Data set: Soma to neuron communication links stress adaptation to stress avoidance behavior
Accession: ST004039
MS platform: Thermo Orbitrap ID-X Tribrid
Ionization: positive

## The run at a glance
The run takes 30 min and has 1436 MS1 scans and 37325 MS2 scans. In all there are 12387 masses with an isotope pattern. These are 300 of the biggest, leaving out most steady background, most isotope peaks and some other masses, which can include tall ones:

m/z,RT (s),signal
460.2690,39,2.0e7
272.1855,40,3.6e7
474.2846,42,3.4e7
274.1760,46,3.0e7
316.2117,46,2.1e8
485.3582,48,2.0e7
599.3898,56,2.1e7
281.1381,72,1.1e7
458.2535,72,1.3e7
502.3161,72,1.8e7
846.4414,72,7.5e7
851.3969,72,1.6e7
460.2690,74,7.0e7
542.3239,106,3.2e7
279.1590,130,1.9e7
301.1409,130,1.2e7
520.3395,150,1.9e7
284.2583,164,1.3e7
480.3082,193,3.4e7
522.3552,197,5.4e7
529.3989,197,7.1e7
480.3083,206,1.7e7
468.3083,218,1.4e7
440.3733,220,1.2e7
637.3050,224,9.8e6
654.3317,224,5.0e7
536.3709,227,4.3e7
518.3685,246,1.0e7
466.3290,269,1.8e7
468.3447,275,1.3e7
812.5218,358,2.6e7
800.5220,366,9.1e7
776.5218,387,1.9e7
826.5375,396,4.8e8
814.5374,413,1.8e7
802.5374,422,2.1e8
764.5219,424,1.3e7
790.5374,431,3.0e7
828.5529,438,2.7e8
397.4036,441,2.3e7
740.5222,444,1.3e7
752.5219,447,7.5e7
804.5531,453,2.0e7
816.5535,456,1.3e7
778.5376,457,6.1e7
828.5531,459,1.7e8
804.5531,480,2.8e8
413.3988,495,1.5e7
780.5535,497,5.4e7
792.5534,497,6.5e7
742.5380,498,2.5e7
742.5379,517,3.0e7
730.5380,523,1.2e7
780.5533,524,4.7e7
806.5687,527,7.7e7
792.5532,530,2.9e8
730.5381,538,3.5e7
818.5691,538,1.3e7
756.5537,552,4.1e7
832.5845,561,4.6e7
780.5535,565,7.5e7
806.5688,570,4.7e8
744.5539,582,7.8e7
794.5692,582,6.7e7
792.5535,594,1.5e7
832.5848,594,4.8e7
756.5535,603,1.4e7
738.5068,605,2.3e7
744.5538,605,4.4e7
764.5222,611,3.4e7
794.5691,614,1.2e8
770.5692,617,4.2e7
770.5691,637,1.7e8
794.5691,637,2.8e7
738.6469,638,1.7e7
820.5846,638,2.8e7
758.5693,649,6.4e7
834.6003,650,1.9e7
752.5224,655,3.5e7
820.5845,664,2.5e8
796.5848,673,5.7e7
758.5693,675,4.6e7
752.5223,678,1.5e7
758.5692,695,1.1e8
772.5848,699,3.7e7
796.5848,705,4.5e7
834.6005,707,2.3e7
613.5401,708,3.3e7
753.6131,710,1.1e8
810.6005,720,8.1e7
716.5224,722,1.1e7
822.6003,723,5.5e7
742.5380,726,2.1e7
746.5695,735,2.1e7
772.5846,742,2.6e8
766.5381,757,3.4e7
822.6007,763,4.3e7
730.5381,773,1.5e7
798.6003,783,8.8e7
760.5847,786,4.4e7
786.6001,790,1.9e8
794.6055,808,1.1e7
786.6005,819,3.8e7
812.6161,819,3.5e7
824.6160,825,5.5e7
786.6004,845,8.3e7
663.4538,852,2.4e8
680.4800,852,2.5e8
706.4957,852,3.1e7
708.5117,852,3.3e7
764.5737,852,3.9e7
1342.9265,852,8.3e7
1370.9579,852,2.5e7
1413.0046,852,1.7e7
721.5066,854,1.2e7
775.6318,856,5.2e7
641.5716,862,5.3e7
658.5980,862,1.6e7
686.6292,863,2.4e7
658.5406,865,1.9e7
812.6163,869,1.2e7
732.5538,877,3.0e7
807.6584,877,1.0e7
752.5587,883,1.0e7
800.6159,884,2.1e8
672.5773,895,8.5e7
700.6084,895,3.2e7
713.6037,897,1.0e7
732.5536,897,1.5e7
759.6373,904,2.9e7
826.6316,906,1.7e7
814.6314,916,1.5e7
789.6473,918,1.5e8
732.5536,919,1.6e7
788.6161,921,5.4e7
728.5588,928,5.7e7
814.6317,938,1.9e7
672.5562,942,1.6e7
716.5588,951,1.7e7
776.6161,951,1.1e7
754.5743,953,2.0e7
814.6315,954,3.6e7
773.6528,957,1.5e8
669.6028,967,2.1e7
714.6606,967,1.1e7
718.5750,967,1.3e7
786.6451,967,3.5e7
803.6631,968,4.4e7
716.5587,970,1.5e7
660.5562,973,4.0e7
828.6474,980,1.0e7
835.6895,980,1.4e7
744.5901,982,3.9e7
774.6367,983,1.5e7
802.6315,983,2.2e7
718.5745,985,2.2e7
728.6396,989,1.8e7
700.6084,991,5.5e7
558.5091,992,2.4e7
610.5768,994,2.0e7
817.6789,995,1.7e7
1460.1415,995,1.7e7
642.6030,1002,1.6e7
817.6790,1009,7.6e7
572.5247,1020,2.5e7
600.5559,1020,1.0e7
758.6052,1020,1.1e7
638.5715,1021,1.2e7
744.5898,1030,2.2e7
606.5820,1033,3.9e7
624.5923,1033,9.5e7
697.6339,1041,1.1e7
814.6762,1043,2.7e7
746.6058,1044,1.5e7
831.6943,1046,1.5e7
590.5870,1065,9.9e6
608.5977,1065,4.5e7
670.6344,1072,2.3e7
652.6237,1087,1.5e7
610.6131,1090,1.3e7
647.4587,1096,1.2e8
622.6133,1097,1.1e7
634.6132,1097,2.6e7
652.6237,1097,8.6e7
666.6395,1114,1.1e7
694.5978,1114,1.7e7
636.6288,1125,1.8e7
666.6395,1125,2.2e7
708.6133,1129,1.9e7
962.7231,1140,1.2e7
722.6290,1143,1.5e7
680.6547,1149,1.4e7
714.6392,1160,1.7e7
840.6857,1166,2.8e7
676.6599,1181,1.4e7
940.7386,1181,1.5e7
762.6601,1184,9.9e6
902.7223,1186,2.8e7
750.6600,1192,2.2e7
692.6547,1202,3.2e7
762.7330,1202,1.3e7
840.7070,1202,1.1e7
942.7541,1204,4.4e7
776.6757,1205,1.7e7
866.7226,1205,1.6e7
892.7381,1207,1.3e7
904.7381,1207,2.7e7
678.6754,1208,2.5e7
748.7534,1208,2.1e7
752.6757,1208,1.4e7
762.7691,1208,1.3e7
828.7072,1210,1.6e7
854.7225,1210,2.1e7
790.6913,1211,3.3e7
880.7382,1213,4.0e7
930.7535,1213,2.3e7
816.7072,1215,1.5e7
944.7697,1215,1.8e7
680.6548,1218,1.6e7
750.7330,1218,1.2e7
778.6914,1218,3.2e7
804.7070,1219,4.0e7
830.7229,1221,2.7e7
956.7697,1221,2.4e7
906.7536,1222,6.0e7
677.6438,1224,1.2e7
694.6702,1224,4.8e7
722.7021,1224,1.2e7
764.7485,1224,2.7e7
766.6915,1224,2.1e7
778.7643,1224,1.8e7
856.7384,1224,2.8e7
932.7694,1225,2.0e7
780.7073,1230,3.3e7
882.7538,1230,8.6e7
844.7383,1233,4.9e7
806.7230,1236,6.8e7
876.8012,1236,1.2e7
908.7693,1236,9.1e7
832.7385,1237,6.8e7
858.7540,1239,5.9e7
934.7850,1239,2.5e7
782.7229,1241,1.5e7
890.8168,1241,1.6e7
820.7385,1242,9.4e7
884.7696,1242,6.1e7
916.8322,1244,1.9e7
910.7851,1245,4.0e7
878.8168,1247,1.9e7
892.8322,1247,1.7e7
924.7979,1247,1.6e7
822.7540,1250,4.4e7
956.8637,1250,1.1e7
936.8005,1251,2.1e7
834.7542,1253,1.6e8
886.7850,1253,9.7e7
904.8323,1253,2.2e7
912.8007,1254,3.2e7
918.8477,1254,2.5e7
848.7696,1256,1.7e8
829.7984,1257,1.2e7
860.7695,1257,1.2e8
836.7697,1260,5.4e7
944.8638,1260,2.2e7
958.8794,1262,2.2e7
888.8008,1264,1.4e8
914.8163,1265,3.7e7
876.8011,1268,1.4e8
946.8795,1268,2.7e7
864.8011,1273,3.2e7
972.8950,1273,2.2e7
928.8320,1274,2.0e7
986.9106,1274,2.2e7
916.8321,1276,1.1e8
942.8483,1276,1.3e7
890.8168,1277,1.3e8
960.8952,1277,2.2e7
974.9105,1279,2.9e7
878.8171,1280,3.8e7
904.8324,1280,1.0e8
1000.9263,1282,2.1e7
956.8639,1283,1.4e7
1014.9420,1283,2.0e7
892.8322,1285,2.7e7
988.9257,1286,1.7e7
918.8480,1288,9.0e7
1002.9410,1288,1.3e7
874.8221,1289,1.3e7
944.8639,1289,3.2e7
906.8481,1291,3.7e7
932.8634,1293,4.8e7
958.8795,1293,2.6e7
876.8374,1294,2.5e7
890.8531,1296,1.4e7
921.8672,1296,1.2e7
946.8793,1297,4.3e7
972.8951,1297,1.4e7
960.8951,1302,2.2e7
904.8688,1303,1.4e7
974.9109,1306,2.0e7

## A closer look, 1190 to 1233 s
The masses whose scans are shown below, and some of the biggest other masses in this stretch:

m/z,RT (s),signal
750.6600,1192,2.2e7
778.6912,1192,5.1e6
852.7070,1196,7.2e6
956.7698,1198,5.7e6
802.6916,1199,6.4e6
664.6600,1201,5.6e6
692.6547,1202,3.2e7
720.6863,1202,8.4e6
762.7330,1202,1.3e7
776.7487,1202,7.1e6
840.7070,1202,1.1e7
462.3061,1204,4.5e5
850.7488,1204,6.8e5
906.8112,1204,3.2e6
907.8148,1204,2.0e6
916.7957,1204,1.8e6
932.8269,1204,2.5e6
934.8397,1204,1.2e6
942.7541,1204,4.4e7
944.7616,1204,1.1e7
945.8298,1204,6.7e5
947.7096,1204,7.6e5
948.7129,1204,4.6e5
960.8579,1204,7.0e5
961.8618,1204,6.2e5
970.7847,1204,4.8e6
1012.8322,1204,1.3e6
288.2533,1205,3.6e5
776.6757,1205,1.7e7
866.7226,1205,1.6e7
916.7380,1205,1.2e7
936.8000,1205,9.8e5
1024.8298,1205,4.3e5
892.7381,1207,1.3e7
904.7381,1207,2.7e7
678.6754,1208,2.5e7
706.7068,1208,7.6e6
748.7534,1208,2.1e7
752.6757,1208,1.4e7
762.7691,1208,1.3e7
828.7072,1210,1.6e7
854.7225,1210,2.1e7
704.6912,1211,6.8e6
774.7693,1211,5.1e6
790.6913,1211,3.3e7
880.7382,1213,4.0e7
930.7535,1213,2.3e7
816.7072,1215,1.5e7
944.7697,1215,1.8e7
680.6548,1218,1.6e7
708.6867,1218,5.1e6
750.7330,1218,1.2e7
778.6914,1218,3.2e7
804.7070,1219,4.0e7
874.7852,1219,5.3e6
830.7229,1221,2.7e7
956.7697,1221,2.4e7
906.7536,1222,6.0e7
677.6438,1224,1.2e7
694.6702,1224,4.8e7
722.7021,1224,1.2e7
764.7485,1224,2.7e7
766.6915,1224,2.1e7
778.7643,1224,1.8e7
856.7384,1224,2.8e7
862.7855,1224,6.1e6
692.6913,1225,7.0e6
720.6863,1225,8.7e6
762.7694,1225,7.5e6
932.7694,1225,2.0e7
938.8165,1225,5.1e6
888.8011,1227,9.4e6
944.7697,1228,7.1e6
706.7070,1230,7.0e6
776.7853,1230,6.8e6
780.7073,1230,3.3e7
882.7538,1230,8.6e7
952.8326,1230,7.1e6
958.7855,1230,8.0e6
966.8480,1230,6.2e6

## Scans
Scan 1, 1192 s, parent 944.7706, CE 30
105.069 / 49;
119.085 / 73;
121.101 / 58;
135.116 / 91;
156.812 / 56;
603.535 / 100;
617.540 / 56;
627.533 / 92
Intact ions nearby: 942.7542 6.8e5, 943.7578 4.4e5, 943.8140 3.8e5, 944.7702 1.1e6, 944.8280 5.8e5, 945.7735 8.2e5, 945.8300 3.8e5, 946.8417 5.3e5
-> Best ion formula, uncertain: C61H102NO6+.
Peak assignments:
- 627.533 C41H71O4+
- 603.535 C39H71O4+
- 135.116 C10H15+
- 121.101 C9H13+
- 119.085 C9H11+
- 105.069 C8H9+

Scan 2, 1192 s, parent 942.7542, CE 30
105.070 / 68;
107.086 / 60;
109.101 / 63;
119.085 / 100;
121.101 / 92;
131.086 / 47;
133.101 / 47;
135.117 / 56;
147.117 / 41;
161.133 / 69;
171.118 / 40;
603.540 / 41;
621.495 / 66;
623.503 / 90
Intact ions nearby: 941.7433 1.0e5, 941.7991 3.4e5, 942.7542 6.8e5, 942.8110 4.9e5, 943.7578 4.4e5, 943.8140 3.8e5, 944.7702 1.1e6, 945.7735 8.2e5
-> Composition C61H100NO6+; not identified further. Estimated probability 0.99.
Peak assignments:
- 623.503 C41H67O4+
- 621.495 C37H67NO6+•
- 161.133 C12H17+
- 147.117 C11H15+
- 135.117 C10H15+
- 133.101 C10H13+
- 131.086 C10H11+
- 121.101 C9H13+
- 119.085 C9H11+
- 109.101 C8H13+
- 107.086 C8H11+
- 105.070 C8H9+

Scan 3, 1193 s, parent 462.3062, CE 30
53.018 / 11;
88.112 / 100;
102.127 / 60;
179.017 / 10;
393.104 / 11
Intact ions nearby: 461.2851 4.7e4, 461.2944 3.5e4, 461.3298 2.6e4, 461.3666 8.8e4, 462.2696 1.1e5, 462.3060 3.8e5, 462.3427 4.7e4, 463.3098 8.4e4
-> Fragments with one fitting formula: 102.127 C6H16N+, 88.112 C5H14N+. Ranked ion formulas (unconfirmed): C23H44NO8+ 0.58. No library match.

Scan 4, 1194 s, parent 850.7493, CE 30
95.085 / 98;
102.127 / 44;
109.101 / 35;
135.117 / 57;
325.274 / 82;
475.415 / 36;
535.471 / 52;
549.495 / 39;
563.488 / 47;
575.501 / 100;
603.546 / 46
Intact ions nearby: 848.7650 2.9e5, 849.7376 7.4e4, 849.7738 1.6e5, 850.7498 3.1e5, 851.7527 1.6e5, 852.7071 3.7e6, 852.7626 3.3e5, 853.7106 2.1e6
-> Composition C52H100NO7+; not identified further. A better scan would help confirm this. Estimated probability 0.91.
Peak assignments:
- 575.501 C37H67O4+
- 563.488 C32H67O7+
- 535.471 C34H63O4+
- 135.117 C10H15+
- 109.101 C8H13+
- 95.085 C7H11+

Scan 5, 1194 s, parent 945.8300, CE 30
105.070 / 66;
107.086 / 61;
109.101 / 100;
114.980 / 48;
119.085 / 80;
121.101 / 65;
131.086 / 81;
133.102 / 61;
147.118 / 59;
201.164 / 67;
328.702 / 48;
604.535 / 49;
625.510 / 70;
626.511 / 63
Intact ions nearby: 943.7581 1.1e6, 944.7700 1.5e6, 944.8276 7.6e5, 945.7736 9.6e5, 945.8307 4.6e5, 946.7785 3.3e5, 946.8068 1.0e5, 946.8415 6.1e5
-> Best ion formula, uncertain: C59H110NO7+. The selected precursor is its M+1 isotope peak. Estimated probability 0.73. The spectrum may be mixed.

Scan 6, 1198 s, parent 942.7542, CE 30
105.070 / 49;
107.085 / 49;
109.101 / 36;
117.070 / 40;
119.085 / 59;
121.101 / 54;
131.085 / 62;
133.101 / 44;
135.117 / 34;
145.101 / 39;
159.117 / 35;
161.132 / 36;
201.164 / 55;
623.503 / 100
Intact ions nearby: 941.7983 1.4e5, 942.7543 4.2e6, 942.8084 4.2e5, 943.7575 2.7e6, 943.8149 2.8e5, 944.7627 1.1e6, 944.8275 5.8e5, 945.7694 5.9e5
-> Composition C61H100NO6+; not identified further. Estimated probability 1.00.
Peak assignments:
- 623.503 C41H67O4+
- 201.164 C15H21+
- 161.132 C12H17+
- 159.117 C12H15+
- 145.101 C11H13+
- 135.117 C10H15+
- 133.101 C10H13+
- 131.085 C10H11+
- 121.101 C9H13+
- 119.085 C9H11+
- 117.070 C9H9+
- 109.101 C8H13+
- 107.085 C8H11+
- 105.070 C8H9+

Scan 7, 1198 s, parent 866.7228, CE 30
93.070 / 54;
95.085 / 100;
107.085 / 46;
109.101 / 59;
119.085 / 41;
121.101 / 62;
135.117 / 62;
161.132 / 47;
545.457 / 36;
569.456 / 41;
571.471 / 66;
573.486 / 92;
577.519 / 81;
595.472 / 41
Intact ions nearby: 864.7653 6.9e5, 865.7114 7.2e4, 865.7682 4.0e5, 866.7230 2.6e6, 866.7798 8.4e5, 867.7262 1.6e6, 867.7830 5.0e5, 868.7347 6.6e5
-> Composition C55H96NO6+; not identified further. Estimated probability 1.00.
Peak assignments:
- 595.472 C39H63O4+
- 577.519 C37H69O4+
- 573.486 C37H65O4+
- 571.471 C37H63O4+
- 569.456 C37H61O4+
- 545.457 C35H61O4+
- 161.132 C12H17+
- 135.117 C10H15+
- 121.101 C9H13+
- 119.085 C9H11+
- 109.101 C8H13+
- 107.085 C8H11+
- 95.085 C7H11+
- 93.070 C7H9+

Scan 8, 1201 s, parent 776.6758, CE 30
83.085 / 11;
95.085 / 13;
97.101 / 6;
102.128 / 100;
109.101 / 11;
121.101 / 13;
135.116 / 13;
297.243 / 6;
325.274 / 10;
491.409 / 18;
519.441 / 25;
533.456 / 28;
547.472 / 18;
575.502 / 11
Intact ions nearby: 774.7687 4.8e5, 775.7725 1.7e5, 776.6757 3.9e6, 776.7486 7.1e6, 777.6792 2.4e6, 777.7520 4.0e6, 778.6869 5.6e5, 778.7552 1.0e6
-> Composition C48H90NO6+; not identified further. Estimated probability 1.00.
Peak assignments:
- 575.502 C37H67O4+
- 547.472 C35H63O4+
- 533.456 C34H61O4+
- 519.441 C33H59O4+
- 491.409 C31H55O4+
- 325.274 C20H37O3+
- 297.243 C18H33O3+
- 135.116 C10H15+
- 121.101 C9H13+
- 109.101 C8H13+
- 97.101 C7H13+
- 95.085 C7H11+
- 83.085 C6H11+

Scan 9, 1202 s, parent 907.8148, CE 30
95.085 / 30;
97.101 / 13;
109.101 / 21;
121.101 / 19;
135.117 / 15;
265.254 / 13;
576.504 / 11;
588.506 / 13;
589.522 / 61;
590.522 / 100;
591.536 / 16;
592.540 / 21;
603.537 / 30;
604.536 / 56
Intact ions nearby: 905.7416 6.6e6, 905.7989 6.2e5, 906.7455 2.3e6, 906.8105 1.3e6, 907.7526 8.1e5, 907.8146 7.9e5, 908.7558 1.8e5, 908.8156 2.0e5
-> Composition C56H108NO7+; not identified further. The selected precursor is its M+1 isotope peak. The spectrum may be mixed.

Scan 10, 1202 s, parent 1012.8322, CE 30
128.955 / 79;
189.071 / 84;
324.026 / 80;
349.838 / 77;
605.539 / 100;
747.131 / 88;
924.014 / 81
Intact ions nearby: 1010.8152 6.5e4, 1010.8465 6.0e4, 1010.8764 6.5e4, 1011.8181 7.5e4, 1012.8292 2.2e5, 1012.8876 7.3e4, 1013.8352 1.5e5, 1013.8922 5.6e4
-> Composition C59H115NO9P+; not identified further. A better scan would help confirm this. Much of the strong signal is not assigned to this ion.

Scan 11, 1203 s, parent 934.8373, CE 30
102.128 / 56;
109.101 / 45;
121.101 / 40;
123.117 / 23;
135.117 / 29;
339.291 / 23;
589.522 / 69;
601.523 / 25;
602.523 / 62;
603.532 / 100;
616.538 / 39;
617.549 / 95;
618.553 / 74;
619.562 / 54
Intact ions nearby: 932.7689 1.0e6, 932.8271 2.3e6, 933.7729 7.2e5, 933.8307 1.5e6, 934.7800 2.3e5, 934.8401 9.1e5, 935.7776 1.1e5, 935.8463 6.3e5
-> Fragments with one fitting formula: 135.117 C10H15+, 123.117 C9H15+, 121.101 C9H13+, 109.101 C8H13+, 102.128 C6H16N+. No confident formula. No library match.

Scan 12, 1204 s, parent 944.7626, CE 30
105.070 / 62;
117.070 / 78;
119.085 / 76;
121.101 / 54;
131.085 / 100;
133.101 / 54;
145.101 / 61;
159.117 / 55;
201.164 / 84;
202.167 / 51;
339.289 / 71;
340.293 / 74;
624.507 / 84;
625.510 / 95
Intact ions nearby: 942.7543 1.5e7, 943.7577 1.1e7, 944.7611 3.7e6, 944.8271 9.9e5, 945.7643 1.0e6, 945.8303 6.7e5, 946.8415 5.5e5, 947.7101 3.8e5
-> Best ion formula, uncertain: C61H100NO6+.

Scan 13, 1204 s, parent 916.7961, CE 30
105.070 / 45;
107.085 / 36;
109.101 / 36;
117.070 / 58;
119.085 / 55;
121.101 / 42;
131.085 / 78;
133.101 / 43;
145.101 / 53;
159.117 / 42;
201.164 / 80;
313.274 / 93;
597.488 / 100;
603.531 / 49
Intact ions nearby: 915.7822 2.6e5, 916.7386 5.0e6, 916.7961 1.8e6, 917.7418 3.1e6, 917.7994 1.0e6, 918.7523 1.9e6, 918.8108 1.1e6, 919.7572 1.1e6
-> Best ion formula, uncertain: C57H106NO7+. Estimated probability 0.55. The spectrum may be mixed.
Peak assignments:
- 313.274 C19H37O3+
- 201.164 C15H21+
- 159.117 C12H15+
- 145.101 C11H13+
- 133.101 C10H13+
- 131.085 C10H11+
- 121.101 C9H13+
- 119.085 C9H11+
- 117.070 C9H9+
- 109.101 C8H13+
- 107.085 C8H11+
- 105.070 C8H9+

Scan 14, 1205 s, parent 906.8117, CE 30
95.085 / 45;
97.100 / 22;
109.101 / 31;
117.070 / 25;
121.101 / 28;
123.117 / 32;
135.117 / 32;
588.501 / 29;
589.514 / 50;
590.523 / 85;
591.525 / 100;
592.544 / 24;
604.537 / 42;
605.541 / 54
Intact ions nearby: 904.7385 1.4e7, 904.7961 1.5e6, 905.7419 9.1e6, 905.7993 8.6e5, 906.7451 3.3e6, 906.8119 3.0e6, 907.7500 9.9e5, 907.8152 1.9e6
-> Composition C56H108NO7+; not identified further. A better scan would help confirm this. The spectrum may be mixed.

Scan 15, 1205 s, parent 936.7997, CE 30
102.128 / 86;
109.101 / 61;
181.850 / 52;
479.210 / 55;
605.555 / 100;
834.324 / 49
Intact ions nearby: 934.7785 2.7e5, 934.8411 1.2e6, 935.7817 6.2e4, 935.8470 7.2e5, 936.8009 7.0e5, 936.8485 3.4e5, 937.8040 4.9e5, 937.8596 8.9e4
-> Best ion formula, uncertain: C60H106NO6+. A better scan would help confirm this.

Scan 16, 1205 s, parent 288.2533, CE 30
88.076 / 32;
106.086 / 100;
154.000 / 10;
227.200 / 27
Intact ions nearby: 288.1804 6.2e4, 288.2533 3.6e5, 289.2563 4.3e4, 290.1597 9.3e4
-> Lauryl diethanolamide, CCCCCCCCCCCC(=O)N(CCO)CCO or a close isomer (C16H33NO3, [M+H]+). Estimated probability 0.99.
Candidates for C16H33NO3 [M+H]+, with the chance of each:
- Lauryl diethanolamide, CCCCCCCCCCCC(=O)N(CCO)CCO (0.16)
- something else (0.84)
Peak assignments:
- 227.200 C14H27O2+ (loss of C2H7NO)
- 106.086 C4H12NO2+
- 88.076 C4H10NO+

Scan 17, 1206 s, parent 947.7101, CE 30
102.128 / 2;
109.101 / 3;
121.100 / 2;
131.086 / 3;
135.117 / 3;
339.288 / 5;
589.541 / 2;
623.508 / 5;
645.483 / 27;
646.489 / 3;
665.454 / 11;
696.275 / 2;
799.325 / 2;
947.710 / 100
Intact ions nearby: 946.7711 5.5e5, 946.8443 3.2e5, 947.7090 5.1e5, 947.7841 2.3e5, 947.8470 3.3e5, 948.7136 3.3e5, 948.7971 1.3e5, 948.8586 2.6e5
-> C61H96NaO6+; most likely C61H96O6 as [M+Na]+. No structure assigned. Estimated probability 0.95.
Peak assignments:
- 947.710 C61H96NaO6+ precursor
- 645.483 C41H66NaO4+
- 135.117 C10H15+
- 131.086 C10H11+
- 121.100 C9H13+
- 109.101 C8H13+

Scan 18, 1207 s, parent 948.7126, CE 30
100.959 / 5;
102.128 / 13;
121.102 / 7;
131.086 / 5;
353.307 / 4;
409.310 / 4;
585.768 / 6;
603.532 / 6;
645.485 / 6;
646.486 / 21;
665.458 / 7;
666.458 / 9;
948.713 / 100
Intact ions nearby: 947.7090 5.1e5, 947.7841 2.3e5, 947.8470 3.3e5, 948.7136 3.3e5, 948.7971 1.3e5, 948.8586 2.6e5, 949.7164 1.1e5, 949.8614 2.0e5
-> Composition C61H96NaO6+; not identified further. The selected precursor is its M+1 isotope peak. The spectrum may be mixed.

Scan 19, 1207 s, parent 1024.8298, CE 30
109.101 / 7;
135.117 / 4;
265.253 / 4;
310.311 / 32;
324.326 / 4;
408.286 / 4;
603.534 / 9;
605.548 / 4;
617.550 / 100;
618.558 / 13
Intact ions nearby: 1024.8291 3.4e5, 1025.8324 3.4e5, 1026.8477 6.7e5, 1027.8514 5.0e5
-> C60H115NO9P+; most likely C60H114NO9P as [M+H]+. No structure assigned. Estimated probability 0.96.
Candidates for C60H114NO9P [M+H]+, with the chance of each:
- CCCCCCCCC=CCCCCCCCC(=O)OC(COC(=O)CCCCCCCC=CCCCCCCCCC)COP(=O)(O)OCCNC(=O)CCCCCCCCCCCCCCCCC (in silico) (0.06)
- CCCCCCCCC=CCCCCCCCC(=O)OCC(COP(=O)(O)OCCNC(=O)CCCCCCCCCCCCCCCCC)OC(=O)CCCCCCCC=CCCCCCCCCC (in silico) (0.05)
- something else (0.89)
Peak assignments:
- 618.558 C36H77NO4P+
- 617.550 C40H73O4+
- 603.534 C39H71O4+
- 324.326 C21H42NO+
- 310.311 C20H40NO+
- 135.117 C10H15+
- 109.101 C8H13+

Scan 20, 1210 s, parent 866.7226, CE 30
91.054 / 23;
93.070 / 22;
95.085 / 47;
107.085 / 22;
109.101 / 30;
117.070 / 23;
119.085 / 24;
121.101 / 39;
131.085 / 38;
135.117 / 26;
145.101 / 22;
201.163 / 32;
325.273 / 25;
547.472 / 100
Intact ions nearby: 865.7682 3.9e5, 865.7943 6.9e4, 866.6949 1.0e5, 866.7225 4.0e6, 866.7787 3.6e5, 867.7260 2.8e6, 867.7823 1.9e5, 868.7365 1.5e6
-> Best ion formula, uncertain: C55H96NO6+.
Peak assignments:
- 547.472 C35H63O4+
- 325.273 C20H37O3+
- 201.163 C15H21+
- 145.101 C11H13+
- 135.117 C10H15+
- 131.085 C10H11+
- 121.101 C9H13+
- 119.085 C9H11+
- 117.070 C9H9+
- 109.101 C8H13+
- 107.085 C8H11+
- 95.085 C7H11+
- 93.070 C7H9+
- 91.054 C7H7+

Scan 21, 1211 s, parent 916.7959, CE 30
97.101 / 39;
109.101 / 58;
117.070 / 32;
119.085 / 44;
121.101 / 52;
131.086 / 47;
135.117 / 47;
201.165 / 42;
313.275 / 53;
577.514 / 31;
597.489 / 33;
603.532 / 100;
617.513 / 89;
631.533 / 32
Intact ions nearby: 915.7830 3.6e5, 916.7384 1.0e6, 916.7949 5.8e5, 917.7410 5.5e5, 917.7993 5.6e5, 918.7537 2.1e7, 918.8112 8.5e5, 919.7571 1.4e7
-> Best ion formula, uncertain: C57H106NO7+. A better scan would help confirm this. Estimated probability 0.82. The spectrum may be mixed.
Peak assignments:
- 617.513 C39H69O5+
- 135.117 C10H15+
- 131.086 C10H11+
- 121.101 C9H13+
- 119.085 C9H11+
- 117.070 C9H9+
- 109.101 C8H13+
- 97.101 C7H13+

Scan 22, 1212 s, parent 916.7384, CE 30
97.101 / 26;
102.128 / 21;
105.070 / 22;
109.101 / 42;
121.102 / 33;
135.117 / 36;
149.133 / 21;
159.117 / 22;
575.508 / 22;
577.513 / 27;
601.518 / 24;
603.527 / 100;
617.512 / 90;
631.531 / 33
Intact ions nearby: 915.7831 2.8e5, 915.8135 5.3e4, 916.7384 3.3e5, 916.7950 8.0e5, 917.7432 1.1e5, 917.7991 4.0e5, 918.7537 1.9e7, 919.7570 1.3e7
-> Best ion formula, uncertain: C59H98NO6+. Estimated probability 0.78. The spectrum may be mixed.
Peak assignments:
- 631.531 C43H69NO2+•
- 617.512 C39H69O5+
- 601.518 C39H69O4+
- 159.117 C12H15+
- 149.133 C11H17+
- 135.117 C10H15+
- 121.102 C9H13+
- 109.101 C8H13+
- 105.070 C8H9+
- 97.101 C7H13+

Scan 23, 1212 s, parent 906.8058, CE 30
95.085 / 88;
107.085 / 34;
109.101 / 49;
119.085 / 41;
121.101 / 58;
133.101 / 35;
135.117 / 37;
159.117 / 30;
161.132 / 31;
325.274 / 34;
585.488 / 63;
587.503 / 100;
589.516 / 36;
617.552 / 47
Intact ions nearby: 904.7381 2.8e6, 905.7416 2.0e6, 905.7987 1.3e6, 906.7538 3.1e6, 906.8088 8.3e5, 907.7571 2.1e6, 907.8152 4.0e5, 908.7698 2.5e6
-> Best ion formula, uncertain: C56H106NO7+. The spectrum may be mixed.

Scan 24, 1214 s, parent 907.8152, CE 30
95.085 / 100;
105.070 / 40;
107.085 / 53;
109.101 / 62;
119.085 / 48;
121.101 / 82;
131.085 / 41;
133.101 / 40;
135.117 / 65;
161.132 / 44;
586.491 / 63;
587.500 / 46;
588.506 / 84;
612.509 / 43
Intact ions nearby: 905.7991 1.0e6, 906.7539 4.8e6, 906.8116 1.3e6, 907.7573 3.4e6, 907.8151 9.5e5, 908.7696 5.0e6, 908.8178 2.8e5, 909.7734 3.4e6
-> Fragments with one fitting formula: 161.132 C12H17+, 135.117 C10H15+, 133.101 C10H13+, 131.085 C10H11+, 121.101 C9H13+, 119.085 C9H11+, 109.101 C8H13+, 107.085 C8H11+, 105.070 C8H9+, 95.085 C7H11+. No confident formula. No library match. The spectrum may be mixed.

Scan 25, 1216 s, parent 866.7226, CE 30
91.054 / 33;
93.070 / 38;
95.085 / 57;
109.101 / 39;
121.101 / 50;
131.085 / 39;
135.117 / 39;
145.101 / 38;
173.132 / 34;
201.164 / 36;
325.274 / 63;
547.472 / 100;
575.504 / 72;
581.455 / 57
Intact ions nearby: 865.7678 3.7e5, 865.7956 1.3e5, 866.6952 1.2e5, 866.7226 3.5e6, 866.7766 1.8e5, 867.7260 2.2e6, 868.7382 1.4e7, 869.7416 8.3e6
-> [M+NH4]+ of TG 52:7, C55H92O6 (rule-based lipid annotation).
Peak assignments:
- 581.455 C38H61O4+
- 575.504 C37H67O4+
- 547.472 C35H63O4+
- 201.164 C15H21+
- 173.132 C13H17+
- 145.101 C11H13+
- 135.117 C10H15+
- 131.085 C10H11+
- 121.101 C9H13+
- 109.101 C8H13+
- 95.085 C7H11+
- 93.070 C7H9+
- 91.054 C7H7+

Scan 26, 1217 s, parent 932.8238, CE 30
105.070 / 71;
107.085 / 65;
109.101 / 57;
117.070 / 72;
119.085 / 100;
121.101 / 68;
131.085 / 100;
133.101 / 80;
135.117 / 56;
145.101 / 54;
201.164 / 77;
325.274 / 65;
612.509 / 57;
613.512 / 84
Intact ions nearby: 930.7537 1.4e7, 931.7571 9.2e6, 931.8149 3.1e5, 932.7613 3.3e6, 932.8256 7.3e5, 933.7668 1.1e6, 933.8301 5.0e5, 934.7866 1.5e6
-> Fragments with one fitting formula: 145.101 C11H13+, 135.117 C10H15+, 133.101 C10H13+, 131.085 C10H11+, 121.101 C9H13+, 119.085 C9H11+, 117.070 C9H9+, 109.101 C8H13+, 107.085 C8H11+, 105.070 C8H9+. No confident formula. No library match. The spectrum may be mixed.

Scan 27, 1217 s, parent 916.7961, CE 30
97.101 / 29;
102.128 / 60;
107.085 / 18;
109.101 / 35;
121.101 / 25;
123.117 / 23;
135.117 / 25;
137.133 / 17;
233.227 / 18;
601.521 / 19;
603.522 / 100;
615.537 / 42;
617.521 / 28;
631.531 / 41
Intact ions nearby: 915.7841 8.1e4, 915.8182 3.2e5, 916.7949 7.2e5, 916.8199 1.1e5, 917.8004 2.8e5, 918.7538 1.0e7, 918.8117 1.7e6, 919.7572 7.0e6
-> Best ion formula, uncertain: C57H106NO7+. Estimated probability 0.84. Class: Glycerolipids.
Peak assignments:
- 603.522 C38H69NO4+•
- 137.133 C10H17+
- 135.117 C10H15+
- 123.117 C9H15+
- 121.101 C9H13+
- 109.101 C8H13+
- 107.085 C8H11+
- 97.101 C7H13+

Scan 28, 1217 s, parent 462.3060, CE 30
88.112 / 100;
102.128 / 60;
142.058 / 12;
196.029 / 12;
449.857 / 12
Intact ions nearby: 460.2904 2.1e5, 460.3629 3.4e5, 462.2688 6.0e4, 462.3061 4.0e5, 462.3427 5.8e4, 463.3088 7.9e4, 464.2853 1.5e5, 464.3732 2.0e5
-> Fragments with one fitting formula: 102.128 C6H16N+, 88.112 C5H14N+. No confident formula. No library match.

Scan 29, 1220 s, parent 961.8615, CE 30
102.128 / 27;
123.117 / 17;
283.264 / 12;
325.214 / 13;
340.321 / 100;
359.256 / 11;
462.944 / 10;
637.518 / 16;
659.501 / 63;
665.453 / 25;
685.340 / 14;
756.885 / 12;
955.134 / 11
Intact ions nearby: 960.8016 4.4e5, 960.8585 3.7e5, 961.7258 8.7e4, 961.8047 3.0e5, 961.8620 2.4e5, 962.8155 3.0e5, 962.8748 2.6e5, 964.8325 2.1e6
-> Fragments with one fitting formula: 123.117 C9H15+, 102.128 C6H16N+. No confident formula. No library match. The spectrum may be mixed.

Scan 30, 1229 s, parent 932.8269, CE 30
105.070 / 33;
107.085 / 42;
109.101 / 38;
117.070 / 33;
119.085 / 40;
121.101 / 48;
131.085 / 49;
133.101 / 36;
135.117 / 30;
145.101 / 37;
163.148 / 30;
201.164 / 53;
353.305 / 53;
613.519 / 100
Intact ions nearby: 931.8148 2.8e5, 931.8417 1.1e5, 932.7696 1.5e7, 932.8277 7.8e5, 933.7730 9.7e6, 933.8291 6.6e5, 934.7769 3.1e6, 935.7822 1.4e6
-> Fragments with one fitting formula: 163.148 C12H19+, 145.101 C11H13+, 135.117 C10H15+, 133.101 C10H13+, 131.085 C10H11+, 121.101 C9H13+, 119.085 C9H11+, 117.070 C9H9+, 109.101 C8H13+, 107.085 C8H11+, 105.070 C8H9+. No confident formula. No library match. The spectrum may be mixed.

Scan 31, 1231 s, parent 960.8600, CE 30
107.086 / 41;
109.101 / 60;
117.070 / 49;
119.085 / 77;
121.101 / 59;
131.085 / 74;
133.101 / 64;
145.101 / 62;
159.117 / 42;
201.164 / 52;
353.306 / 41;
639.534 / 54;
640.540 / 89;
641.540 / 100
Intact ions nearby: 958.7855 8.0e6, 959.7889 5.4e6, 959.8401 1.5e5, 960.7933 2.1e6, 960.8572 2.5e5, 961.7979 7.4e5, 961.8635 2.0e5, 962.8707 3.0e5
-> Fragments with one fitting formula: 159.117 C12H15+, 133.101 C10H13+, 131.085 C10H11+, 121.101 C9H13+, 119.085 C9H11+, 109.101 C8H13+, 107.086 C8H11+. No confident formula. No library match. The spectrum may be mixed.

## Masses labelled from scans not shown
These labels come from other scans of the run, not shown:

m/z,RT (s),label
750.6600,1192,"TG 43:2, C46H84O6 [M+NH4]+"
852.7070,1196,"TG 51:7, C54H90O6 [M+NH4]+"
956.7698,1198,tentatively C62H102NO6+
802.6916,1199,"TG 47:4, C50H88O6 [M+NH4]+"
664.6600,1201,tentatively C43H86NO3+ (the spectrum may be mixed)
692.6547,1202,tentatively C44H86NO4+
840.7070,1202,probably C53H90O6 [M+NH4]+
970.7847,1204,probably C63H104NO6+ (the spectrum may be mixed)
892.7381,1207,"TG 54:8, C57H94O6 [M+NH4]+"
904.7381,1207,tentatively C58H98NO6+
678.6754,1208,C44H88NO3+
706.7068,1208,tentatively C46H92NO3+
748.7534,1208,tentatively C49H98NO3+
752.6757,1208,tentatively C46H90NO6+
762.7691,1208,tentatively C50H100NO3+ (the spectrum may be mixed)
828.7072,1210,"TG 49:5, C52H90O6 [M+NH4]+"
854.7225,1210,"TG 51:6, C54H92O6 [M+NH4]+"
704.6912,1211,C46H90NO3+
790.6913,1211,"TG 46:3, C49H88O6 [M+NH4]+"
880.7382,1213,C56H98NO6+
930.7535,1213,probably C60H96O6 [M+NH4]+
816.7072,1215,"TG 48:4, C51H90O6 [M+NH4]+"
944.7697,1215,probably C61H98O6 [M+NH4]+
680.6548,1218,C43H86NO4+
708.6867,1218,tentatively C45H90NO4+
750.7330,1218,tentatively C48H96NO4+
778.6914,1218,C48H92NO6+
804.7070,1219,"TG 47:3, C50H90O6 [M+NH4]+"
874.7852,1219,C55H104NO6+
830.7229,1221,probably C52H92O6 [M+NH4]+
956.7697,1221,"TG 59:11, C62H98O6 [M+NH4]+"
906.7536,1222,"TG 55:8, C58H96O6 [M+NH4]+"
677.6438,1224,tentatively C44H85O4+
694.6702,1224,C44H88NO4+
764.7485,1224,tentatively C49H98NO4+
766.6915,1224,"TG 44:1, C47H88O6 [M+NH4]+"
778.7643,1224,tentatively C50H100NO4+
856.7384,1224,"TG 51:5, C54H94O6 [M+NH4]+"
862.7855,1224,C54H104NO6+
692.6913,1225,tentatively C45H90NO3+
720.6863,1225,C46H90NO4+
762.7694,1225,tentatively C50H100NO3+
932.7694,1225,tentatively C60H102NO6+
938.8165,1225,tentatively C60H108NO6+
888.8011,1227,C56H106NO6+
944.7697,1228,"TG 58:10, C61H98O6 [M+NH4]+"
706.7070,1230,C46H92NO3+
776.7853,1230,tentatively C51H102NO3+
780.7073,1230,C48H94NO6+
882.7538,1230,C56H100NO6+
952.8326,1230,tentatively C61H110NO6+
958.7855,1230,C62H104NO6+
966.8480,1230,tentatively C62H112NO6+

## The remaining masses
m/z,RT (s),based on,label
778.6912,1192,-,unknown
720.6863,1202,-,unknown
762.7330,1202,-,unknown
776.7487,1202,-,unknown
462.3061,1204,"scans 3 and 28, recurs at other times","unknown (perhaps background, or a peak's tail)"
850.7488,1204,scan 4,probably C52H100NO7+
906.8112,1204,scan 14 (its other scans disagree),probably C56H108NO7+ (the spectrum may be mixed)
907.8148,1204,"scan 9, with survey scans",probably an isotope peak of 906.8112
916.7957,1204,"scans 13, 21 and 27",tentatively C57H106NO7+ (the spectrum may be mixed)
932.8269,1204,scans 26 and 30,unknown
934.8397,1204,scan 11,unknown
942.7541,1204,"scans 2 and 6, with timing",probably [M+NH4]+ of the molecule that gives 947.7096 (C61H96O6)
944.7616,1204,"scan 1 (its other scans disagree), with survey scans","probably an isotope peak of 942.7541, and not the ion that its scan alone suggests"
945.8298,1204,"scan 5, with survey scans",probably an isotope peak of 944.8269
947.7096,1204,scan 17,probably C61H96O6 [M+Na]+
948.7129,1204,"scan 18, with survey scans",probably an isotope peak of 947.7096
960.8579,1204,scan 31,unknown
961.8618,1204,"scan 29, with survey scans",probably an isotope peak of 960.8579
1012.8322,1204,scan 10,probably C59H115NO9P+ (the spectrum may be mixed)
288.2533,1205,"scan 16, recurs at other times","Lauryl diethanolamide or an isomer, C16H33NO3 [M+H]+, usually a lab contaminant (perhaps background, or a peak's tail)"
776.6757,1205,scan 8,C48H90NO6+
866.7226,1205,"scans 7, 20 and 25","TG 52:7, C55H92O6 [M+NH4]+"
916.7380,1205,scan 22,tentatively C59H98NO6+ (the spectrum may be mixed)
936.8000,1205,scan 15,tentatively C60H106NO6+
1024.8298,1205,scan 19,probably C60H114NO9P [M+H]+
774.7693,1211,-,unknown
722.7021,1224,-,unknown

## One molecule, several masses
- At 1204 s, 2 masses probably come from one molecule, C61H96O6: 947.7096 [M+Na]+ and 942.7541 [M+NH4]+.